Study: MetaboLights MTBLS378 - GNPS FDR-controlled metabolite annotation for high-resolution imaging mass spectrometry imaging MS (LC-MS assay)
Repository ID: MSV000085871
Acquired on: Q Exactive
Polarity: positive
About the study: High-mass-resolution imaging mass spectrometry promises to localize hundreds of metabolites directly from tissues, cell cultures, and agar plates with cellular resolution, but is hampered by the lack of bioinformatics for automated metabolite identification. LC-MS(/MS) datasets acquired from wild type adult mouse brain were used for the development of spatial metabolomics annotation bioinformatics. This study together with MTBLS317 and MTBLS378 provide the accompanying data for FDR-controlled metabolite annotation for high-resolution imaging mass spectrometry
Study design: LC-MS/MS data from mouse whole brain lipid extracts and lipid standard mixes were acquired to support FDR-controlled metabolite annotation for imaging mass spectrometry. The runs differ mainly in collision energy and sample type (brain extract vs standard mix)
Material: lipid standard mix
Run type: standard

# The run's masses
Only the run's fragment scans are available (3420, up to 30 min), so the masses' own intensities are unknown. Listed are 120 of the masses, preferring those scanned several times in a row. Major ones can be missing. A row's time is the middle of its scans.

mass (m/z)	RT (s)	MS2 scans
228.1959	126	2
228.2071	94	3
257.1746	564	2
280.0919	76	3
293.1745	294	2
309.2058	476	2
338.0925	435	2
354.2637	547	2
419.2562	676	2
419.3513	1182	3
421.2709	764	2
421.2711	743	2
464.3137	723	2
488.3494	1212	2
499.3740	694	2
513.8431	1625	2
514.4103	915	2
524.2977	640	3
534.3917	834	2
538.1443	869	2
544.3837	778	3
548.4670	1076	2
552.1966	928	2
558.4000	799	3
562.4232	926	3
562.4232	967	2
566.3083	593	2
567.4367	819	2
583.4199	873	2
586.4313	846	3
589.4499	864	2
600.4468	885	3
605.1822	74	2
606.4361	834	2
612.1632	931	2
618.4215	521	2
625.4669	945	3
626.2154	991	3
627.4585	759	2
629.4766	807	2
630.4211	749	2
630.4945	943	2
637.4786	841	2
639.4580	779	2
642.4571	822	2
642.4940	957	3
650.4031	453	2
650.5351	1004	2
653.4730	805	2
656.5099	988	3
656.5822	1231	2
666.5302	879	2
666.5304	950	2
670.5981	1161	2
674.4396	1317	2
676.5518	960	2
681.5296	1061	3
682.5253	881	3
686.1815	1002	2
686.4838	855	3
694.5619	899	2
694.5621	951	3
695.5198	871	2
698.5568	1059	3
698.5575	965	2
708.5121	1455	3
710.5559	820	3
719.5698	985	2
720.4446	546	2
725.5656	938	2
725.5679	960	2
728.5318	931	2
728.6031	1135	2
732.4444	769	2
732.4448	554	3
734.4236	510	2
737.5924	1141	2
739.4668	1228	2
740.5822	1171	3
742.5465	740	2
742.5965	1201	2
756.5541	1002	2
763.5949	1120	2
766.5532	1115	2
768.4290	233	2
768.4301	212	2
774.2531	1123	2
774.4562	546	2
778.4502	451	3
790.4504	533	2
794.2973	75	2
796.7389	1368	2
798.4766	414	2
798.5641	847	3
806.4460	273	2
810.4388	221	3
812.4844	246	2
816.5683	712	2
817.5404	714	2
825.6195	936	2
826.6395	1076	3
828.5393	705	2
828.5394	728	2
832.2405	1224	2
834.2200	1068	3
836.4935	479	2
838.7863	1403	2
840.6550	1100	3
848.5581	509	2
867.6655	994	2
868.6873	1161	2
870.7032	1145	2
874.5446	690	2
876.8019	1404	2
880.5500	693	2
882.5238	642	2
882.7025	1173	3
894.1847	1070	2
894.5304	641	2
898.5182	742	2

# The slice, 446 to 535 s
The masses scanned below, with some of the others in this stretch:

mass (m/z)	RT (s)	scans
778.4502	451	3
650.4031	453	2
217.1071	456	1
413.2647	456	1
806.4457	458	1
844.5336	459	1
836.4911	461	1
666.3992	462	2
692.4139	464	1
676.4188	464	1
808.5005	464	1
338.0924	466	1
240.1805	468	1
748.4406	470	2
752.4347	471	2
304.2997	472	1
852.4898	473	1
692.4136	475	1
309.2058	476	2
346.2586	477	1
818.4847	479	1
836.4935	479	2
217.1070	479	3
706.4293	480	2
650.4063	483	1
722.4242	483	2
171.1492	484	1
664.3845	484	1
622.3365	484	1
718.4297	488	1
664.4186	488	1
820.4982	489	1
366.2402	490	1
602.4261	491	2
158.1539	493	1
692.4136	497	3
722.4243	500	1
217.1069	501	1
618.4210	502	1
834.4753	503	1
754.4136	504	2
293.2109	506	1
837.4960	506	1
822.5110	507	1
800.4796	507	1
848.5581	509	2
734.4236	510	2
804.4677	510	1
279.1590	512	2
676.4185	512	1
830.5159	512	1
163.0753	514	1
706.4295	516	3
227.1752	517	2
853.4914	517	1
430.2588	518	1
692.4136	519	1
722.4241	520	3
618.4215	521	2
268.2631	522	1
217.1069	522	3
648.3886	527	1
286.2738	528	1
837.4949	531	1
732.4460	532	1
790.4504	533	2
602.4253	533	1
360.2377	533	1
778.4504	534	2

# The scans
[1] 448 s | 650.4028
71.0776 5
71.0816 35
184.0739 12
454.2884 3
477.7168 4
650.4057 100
Best ion formula, uncertain: C32H61NO10P+. This scan alone may not settle the call.

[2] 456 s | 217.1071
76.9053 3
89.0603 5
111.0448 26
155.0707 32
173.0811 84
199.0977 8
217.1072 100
Best ion formula, uncertain: C10H17O5+. This scan alone may not settle the call.
Peak assignments:
  89.0603 C4H9O2+
  111.0448 C6H7O2+
  155.0707 C8H11O3+ loss of C2H6O2
  173.0811 C8H13O4+ loss of C2H4O
  199.0977 C10H15O4+ loss of H2O
  217.1072 C10H17O5+ (precursor)
Chance of each structure:
  bis(2-hydroxyethyl) hexanedioate, O=C(CCCCC(=O)OCCO)OCCO as [M+H-H2O]+, p=9%
  Lactone G (AA-DEG), O=C1CCCCC(=O)OCCOCCO1 as [M+H]+, p=9%
  6-[2-(2-hydroxyethoxy)ethoxy]-6-oxohexanoic acid, O=C(O)CCCCC(=O)OCCOCCO as [M+H-H2O]+, p=6%
  something else, p=76%

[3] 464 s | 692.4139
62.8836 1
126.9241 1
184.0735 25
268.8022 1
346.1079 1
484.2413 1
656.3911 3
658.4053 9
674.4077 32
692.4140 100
Best ion formula, uncertain: C34H63NO11P+. This scan alone may not settle the call.

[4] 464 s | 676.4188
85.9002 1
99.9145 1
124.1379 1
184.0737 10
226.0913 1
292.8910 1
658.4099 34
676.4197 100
Ranked ion formulas (unconfirmed): C34H63NO10P+ 0.28; C36H58N3O9+ 0.22; C39H59NNaO7+ 0.18.

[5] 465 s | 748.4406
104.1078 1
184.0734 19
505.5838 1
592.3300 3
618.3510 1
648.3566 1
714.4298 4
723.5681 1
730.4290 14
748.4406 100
Ion C41H56F2N7O4+; neutral C41H55F2N7O4, RDBE 17; structure open.
Peak assignments:
  592.3300 C33H43FN5O4+
  730.4290 C41H54F2N7O3+ loss of H2O
  748.4406 C41H56F2N7O4+ (precursor)

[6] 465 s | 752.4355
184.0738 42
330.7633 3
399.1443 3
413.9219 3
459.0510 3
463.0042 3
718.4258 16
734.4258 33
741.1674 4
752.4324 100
Ranked ion formulas (unconfirmed): C34H68NNaO13P+ 0.44.

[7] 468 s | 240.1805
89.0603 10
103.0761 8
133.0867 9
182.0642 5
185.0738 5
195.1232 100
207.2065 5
Ion C10H26NO5+, likely [M+NH4]+ of C10H22O5; structure open.
Peak assignments:
  89.0603 C4H9O2+
  103.0761 C5H11O2+
  195.1232 C8H19O5+ loss of C2H7N
Chance of each structure for C10H22O5 [M+NH4]+:
  3,6,9,12-Tetraoxatetradecan-1-ol, CCOCCOCCOCCOCCO, p=36%
  something else, p=64%

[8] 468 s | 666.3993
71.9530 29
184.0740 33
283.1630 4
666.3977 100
Likely the lipid PC 24:2;O3 (C32H60NO11P, [M+H]+). This scan alone may not settle the call.

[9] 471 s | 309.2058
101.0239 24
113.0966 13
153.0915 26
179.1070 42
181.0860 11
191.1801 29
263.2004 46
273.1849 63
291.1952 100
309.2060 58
Best ion formula, uncertain: C18H29O4+. This scan alone may not settle the call.
Peak assignments:
  101.0239 C4H5O3+
  113.0966 C7H13O+
  153.0915 C9H13O2+
  179.1070 C11H15O2+
  181.0860 C10H13O3+
  191.1801 C14H23+
  263.2004 C17H27O2+ loss of CH2O2
  273.1849 C18H25O2+ loss of 2 H2O
  291.1952 C18H27O3+ loss of H2O
  309.2060 C18H29O4+ (precursor)

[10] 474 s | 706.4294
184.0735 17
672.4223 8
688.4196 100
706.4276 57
Best ion formula, uncertain: C35H65NO11P+.
Peak assignments:
  688.4196 C35H63NO10P+ loss of H2O
  706.4276 C35H65NO11P+ (precursor)

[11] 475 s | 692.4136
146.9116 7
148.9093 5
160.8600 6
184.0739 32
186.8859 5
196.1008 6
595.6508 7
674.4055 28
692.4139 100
Not annotated.

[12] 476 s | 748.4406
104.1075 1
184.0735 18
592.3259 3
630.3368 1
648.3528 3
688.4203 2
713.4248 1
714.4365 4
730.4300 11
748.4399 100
Ranked ion formulas (unconfirmed): C37H67NO12P+ 0.53; C39H62N3O11+ 0.32. If right, neutral C37H66NO12P, [M+H]+. If C37H67NO12P+: fragment formulas: 730.4300 C37H65NO11P+, 688.4203 C35H63NO10P+, 648.3528 C31H55NO11P+, 592.3259 C28H51NO10P+, 104.1075 C5H14NO+.

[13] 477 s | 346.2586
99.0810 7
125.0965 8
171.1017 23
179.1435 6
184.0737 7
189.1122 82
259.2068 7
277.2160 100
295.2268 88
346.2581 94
Best ion formula, uncertain: C18H36NO5+.

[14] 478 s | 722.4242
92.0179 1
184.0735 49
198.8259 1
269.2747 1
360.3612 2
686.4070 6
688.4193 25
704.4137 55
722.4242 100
Ranked ion formulas (unconfirmed): C33H66NNaO12P+ 0.42.

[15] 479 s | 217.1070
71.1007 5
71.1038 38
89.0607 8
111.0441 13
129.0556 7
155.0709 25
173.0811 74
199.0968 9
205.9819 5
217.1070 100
Best ion formula, uncertain: C10H17O5+. This scan alone may not settle the call.
Peak assignments:
  89.0607 C4H9O2+
  111.0441 C6H7O2+
  129.0556 C6H9O3+ loss of C4H8O2
  155.0709 C8H11O3+ loss of C2H6O2
  173.0811 C8H13O4+ loss of C2H4O
  199.0968 C10H15O4+ loss of H2O
  217.1070 C10H17O5+ (precursor)
Chance of each structure for C10H16O5 [M+H]+:
  Lactone G (AA-DEG), O=C1CCCCC(=O)OCCOCCO1, p=39%
  something else, p=61%

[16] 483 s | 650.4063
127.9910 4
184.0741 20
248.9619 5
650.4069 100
Best ion formula, uncertain: C32H61NO10P+.

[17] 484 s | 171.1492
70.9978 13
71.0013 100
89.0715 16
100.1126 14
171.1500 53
Composition C9H19N2O+; not identified further. This scan alone may not settle the call. Some main peaks are unassigned, so the spectrum may be mixed.

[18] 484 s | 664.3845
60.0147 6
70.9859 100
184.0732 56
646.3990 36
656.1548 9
Best ion formula, uncertain: C32H59NO11P+.

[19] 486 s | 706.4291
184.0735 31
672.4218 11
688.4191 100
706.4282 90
Best ion formula, uncertain: C35H65NO11P+.
Peak assignments:
  688.4191 C35H63NO10P+ loss of H2O
  706.4282 C35H65NO11P+ (precursor)

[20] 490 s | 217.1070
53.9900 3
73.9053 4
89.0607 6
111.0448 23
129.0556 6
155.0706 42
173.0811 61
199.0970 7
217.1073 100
Tentatively Lactone G (AA-DEG), O=C1CCCCC(=O)OCCOCCO1 or a related isomer (C10H16O5, [M+H]+).
Peak assignments:
  89.0607 C4H9O2+
  111.0448 C6H7O2+
  129.0556 C6H9O3+ loss of C4H8O2
  155.0706 C8H11O3+ loss of C2H6O2
  173.0811 C8H13O4+ loss of C2H4O
  199.0970 C10H15O4+ loss of H2O
  217.1073 C10H17O5+ (precursor)
Chance of each structure:
  Lactone G (AA-DEG), O=C1CCCCC(=O)OCCOCCO1 as [M+H]+, p=32%
  bis(2-hydroxyethyl) hexanedioate, O=C(CCCCC(=O)OCCO)OCCO as [M+H-H2O]+, p=7%
  6-[2-(2-hydroxyethoxy)ethoxy]-6-oxohexanoic acid, O=C(O)CCCCC(=O)OCCOCCO as [M+H-H2O]+, p=6%
  something else, p=55%

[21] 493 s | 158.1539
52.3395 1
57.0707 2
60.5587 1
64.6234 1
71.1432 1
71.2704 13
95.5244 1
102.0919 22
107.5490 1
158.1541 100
Ion C9H20NO+, likely [M+H]+ of C9H19NO; structure open.
Peak assignments:
  57.0707 C4H9+
  102.0919 C5H12NO+ loss of C4H8
  158.1541 C9H20NO+ (precursor)

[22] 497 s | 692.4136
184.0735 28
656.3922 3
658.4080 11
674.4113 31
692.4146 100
Best ion formula, uncertain: C34H63NO11P+. This scan alone may not settle the call.

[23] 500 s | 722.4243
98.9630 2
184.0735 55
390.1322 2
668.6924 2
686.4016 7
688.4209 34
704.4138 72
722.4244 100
Ranked ion formulas (unconfirmed): C35H65NO12P+ 0.33.

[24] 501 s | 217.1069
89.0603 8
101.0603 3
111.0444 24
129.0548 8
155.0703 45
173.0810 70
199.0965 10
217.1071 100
Ion C10H17O5+, likely [M+H]+ of C10H16O5; structure open. This scan alone may not settle the call.
Peak assignments:
  89.0603 C4H9O2+
  101.0603 C5H9O2+
  111.0444 C6H7O2+
  129.0548 C6H9O3+ loss of C4H8O2
  155.0703 C8H11O3+ loss of C2H6O2
  173.0810 C8H13O4+ loss of C2H4O
  199.0965 C10H15O4+ loss of H2O
  217.1071 C10H17O5+ (precursor)
Chance of each structure for C10H16O5 [M+H]+:
  Lactone G (AA-DEG), O=C1CCCCC(=O)OCCOCCO1, p=45%
  something else, p=55%

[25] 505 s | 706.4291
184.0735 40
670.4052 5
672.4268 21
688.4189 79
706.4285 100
Best ion formula, uncertain: C35H65NO11P+.
Peak assignments:
  688.4189 C35H63NO10P+ loss of H2O
  706.4285 C35H65NO11P+ (precursor)

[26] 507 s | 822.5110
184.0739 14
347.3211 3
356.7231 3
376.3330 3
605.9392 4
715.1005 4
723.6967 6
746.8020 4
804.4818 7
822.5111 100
Lipid: PC 40:12 (C48H72NO8P, [M+H]+).

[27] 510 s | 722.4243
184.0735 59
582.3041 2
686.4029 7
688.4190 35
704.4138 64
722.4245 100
Ranked ion formulas (unconfirmed): C46H57FNO5+ 0.72; C35H65NO12P+ 0.26. If right, neutral C46H56FNO5, [M+H]+. If C46H57FNO5+: peaks explained: 704.4138 C46H55FNO4+, 686.4029 C46H53FNO3+. Neutral losses: 2 H2O to 686.4029.

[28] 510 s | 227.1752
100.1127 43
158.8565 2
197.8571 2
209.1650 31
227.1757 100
Best ion formula, uncertain: C12H23N2O2+. This scan alone may not settle the call.
Peak assignments:
  100.1127 C6H14N+
  209.1650 C12H21N2O+ loss of H2O
  227.1757 C12H23N2O2+ (precursor)

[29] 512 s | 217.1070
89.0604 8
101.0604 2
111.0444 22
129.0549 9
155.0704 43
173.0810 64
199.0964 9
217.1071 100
Tentatively Lactone G (AA-DEG), O=C1CCCCC(=O)OCCOCCO1 or a related isomer (C10H16O5, [M+H]+).
Peak assignments:
  89.0604 C4H9O2+
  111.0444 C6H7O2+
  129.0549 C6H9O3+ loss of C4H8O2
  155.0704 C8H11O3+ loss of C2H6O2
  173.0810 C8H13O4+ loss of C2H4O
  199.0964 C10H15O4+ loss of H2O
  217.1071 C10H17O5+ (precursor)
Chance of each structure:
  Lactone G (AA-DEG), O=C1CCCCC(=O)OCCOCCO1 as [M+H]+, p=32%
  bis(2-hydroxyethyl) hexanedioate, O=C(CCCCC(=O)OCCO)OCCO as [M+H-H2O]+, p=7%
  6-[2-(2-hydroxyethoxy)ethoxy]-6-oxohexanoic acid, O=C(O)CCCCC(=O)OCCOCCO as [M+H-H2O]+, p=6%
  something else, p=55%

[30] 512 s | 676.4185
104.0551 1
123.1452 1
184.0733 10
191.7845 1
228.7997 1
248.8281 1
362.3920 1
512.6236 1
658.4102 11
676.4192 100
Ranked ion formulas (unconfirmed): C34H63NO10P+ 0.22; C39H59NNaO7+ 0.18.

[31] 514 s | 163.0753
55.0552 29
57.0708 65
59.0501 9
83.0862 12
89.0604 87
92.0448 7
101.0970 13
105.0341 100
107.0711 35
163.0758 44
Best ion formula, uncertain: C10H11O2+. This scan alone may not settle the call.

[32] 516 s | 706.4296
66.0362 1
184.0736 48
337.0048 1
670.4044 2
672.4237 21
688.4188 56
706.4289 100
Best ion formula, uncertain: C35H65NO11P+.
Peak assignments:
  688.4188 C35H63NO10P+ loss of H2O
  706.4289 C35H65NO11P+ (precursor)

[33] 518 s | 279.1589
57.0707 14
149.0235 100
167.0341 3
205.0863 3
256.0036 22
Tentatively Dibutyl phthalate, CCCCOC(=O)c1ccccc1C(=O)OCCCC or a related isomer (C16H22O4, [M+H]+). Class: Benzene and substituted derivatives.
Peak assignments:
  57.0707 C4H9+
  149.0235 C8H5O3+

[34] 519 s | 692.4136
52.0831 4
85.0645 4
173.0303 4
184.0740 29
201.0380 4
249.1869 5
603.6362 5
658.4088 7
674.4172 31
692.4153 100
Best ion formula, uncertain: C34H63NO11P+. This scan alone may not settle the call.

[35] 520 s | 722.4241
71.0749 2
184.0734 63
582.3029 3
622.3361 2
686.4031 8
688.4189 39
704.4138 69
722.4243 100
Ranked ion formulas (unconfirmed): C46H57FNO5+ 0.62; C35H65NO12P+ 0.35. If right, neutral C46H56FNO5, [M+H]+. If C46H57FNO5+: fragment formulas: 704.4138 C46H55FNO4+, 686.4031 C46H53FNO3+.

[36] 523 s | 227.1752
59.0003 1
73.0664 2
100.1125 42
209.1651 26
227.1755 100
Best ion formula, uncertain: C12H23N2O2+. This scan alone may not settle the call.
Peak assignments:
  100.1125 C6H14N+
  209.1651 C12H21N2O+ loss of H2O
  227.1755 C12H23N2O2+ (precursor)

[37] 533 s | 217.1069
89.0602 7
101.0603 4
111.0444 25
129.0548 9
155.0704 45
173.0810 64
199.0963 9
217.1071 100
Tentatively Lactone G (AA-DEG), O=C1CCCCC(=O)OCCOCCO1 (C10H16O5, [M+H]+).
Peak assignments:
  89.0602 C4H9O2+
  101.0603 C5H9O2+
  111.0444 C6H7O2+
  129.0548 C6H9O3+ loss of C4H8O2
  155.0704 C8H11O3+ loss of C2H6O2
  173.0810 C8H13O4+ loss of C2H4O
  199.0963 C10H15O4+ loss of H2O
  217.1071 C10H17O5+ (precursor)
Chance of each structure for C10H16O5 [M+H]+:
  Lactone G (AA-DEG), O=C1CCCCC(=O)OCCOCCO1, p=62%
  something else, p=38%

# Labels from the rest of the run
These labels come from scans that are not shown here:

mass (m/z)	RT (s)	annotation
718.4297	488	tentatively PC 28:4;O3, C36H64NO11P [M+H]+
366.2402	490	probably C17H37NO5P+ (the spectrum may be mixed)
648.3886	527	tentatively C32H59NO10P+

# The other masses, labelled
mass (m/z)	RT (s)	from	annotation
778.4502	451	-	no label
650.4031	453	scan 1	tentatively C32H61NO10P+
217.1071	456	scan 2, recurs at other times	tentatively C10H17O5+ (perhaps background, or a peak's tail)
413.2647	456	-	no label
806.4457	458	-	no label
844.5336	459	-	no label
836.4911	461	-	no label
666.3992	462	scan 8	likely PC 24:2;O3, C32H60NO11P [M+H]+
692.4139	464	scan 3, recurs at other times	tentatively C34H63NO11P+ (perhaps background, or a peak's tail)
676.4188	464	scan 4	no label
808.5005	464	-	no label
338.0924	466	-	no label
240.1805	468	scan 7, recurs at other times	probably C10H22O5 [M+NH4]+ (perhaps background, or a peak's tail)
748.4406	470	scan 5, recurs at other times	C41H56F2N7O4+ (perhaps background, or a peak's tail)
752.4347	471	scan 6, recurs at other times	no label (perhaps background, or a peak's tail)
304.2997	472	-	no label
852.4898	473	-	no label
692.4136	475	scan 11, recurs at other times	no label (perhaps background, or a peak's tail)
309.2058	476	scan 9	tentatively C18H29O4+
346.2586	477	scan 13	tentatively C18H36NO5+
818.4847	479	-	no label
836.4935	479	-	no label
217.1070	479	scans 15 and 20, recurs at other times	tentatively Lactone G (AA-DEG) or an isomer, C10H16O5 [M+H]+, usually a lab contaminant (perhaps background, or a peak's tail)
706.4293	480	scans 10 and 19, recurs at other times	tentatively C35H65NO11P+ (perhaps background, or a peak's tail)
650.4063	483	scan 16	tentatively C32H61NO10P+
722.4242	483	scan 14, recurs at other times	no label (perhaps background, or a peak's tail)
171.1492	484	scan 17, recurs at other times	probably C9H19N2O+ (the spectrum may be mixed) (perhaps background, or a peak's tail)
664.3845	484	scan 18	tentatively C32H59NO11P+
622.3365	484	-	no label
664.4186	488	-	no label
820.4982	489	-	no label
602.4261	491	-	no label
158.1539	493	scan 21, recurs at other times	probably C9H19NO [M+H]+ (perhaps background, or a peak's tail)
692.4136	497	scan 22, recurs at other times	tentatively C34H63NO11P+ (perhaps background, or a peak's tail)
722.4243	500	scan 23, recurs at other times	no label (perhaps background, or a peak's tail)
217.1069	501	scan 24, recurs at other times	probably C10H16O5 [M+H]+ (perhaps background, or a peak's tail)
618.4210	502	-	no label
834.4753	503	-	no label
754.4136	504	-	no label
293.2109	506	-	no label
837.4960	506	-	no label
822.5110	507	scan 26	PC 40:12, C48H72NO8P [M+H]+
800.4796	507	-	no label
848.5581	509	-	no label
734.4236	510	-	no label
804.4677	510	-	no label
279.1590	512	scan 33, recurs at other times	tentatively Dibutyl phthalate or an isomer, C16H22O4 [M+H]+, usually a lab contaminant (perhaps background, or a peak's tail)
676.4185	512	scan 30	no label
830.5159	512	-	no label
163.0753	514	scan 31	tentatively C10H11O2+
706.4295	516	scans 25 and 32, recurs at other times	tentatively C35H65NO11P+ (perhaps background, or a peak's tail)
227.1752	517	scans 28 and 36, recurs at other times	tentatively C12H23N2O2+ (perhaps background, or a peak's tail)
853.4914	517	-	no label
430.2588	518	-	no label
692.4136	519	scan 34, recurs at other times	tentatively C34H63NO11P+ (perhaps background, or a peak's tail)
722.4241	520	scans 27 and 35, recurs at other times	no label (perhaps background, or a peak's tail)
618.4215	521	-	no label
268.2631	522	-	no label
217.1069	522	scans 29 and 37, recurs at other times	tentatively Lactone G (AA-DEG) or an isomer, C10H16O5 [M+H]+, usually a lab contaminant (perhaps background, or a peak's tail)
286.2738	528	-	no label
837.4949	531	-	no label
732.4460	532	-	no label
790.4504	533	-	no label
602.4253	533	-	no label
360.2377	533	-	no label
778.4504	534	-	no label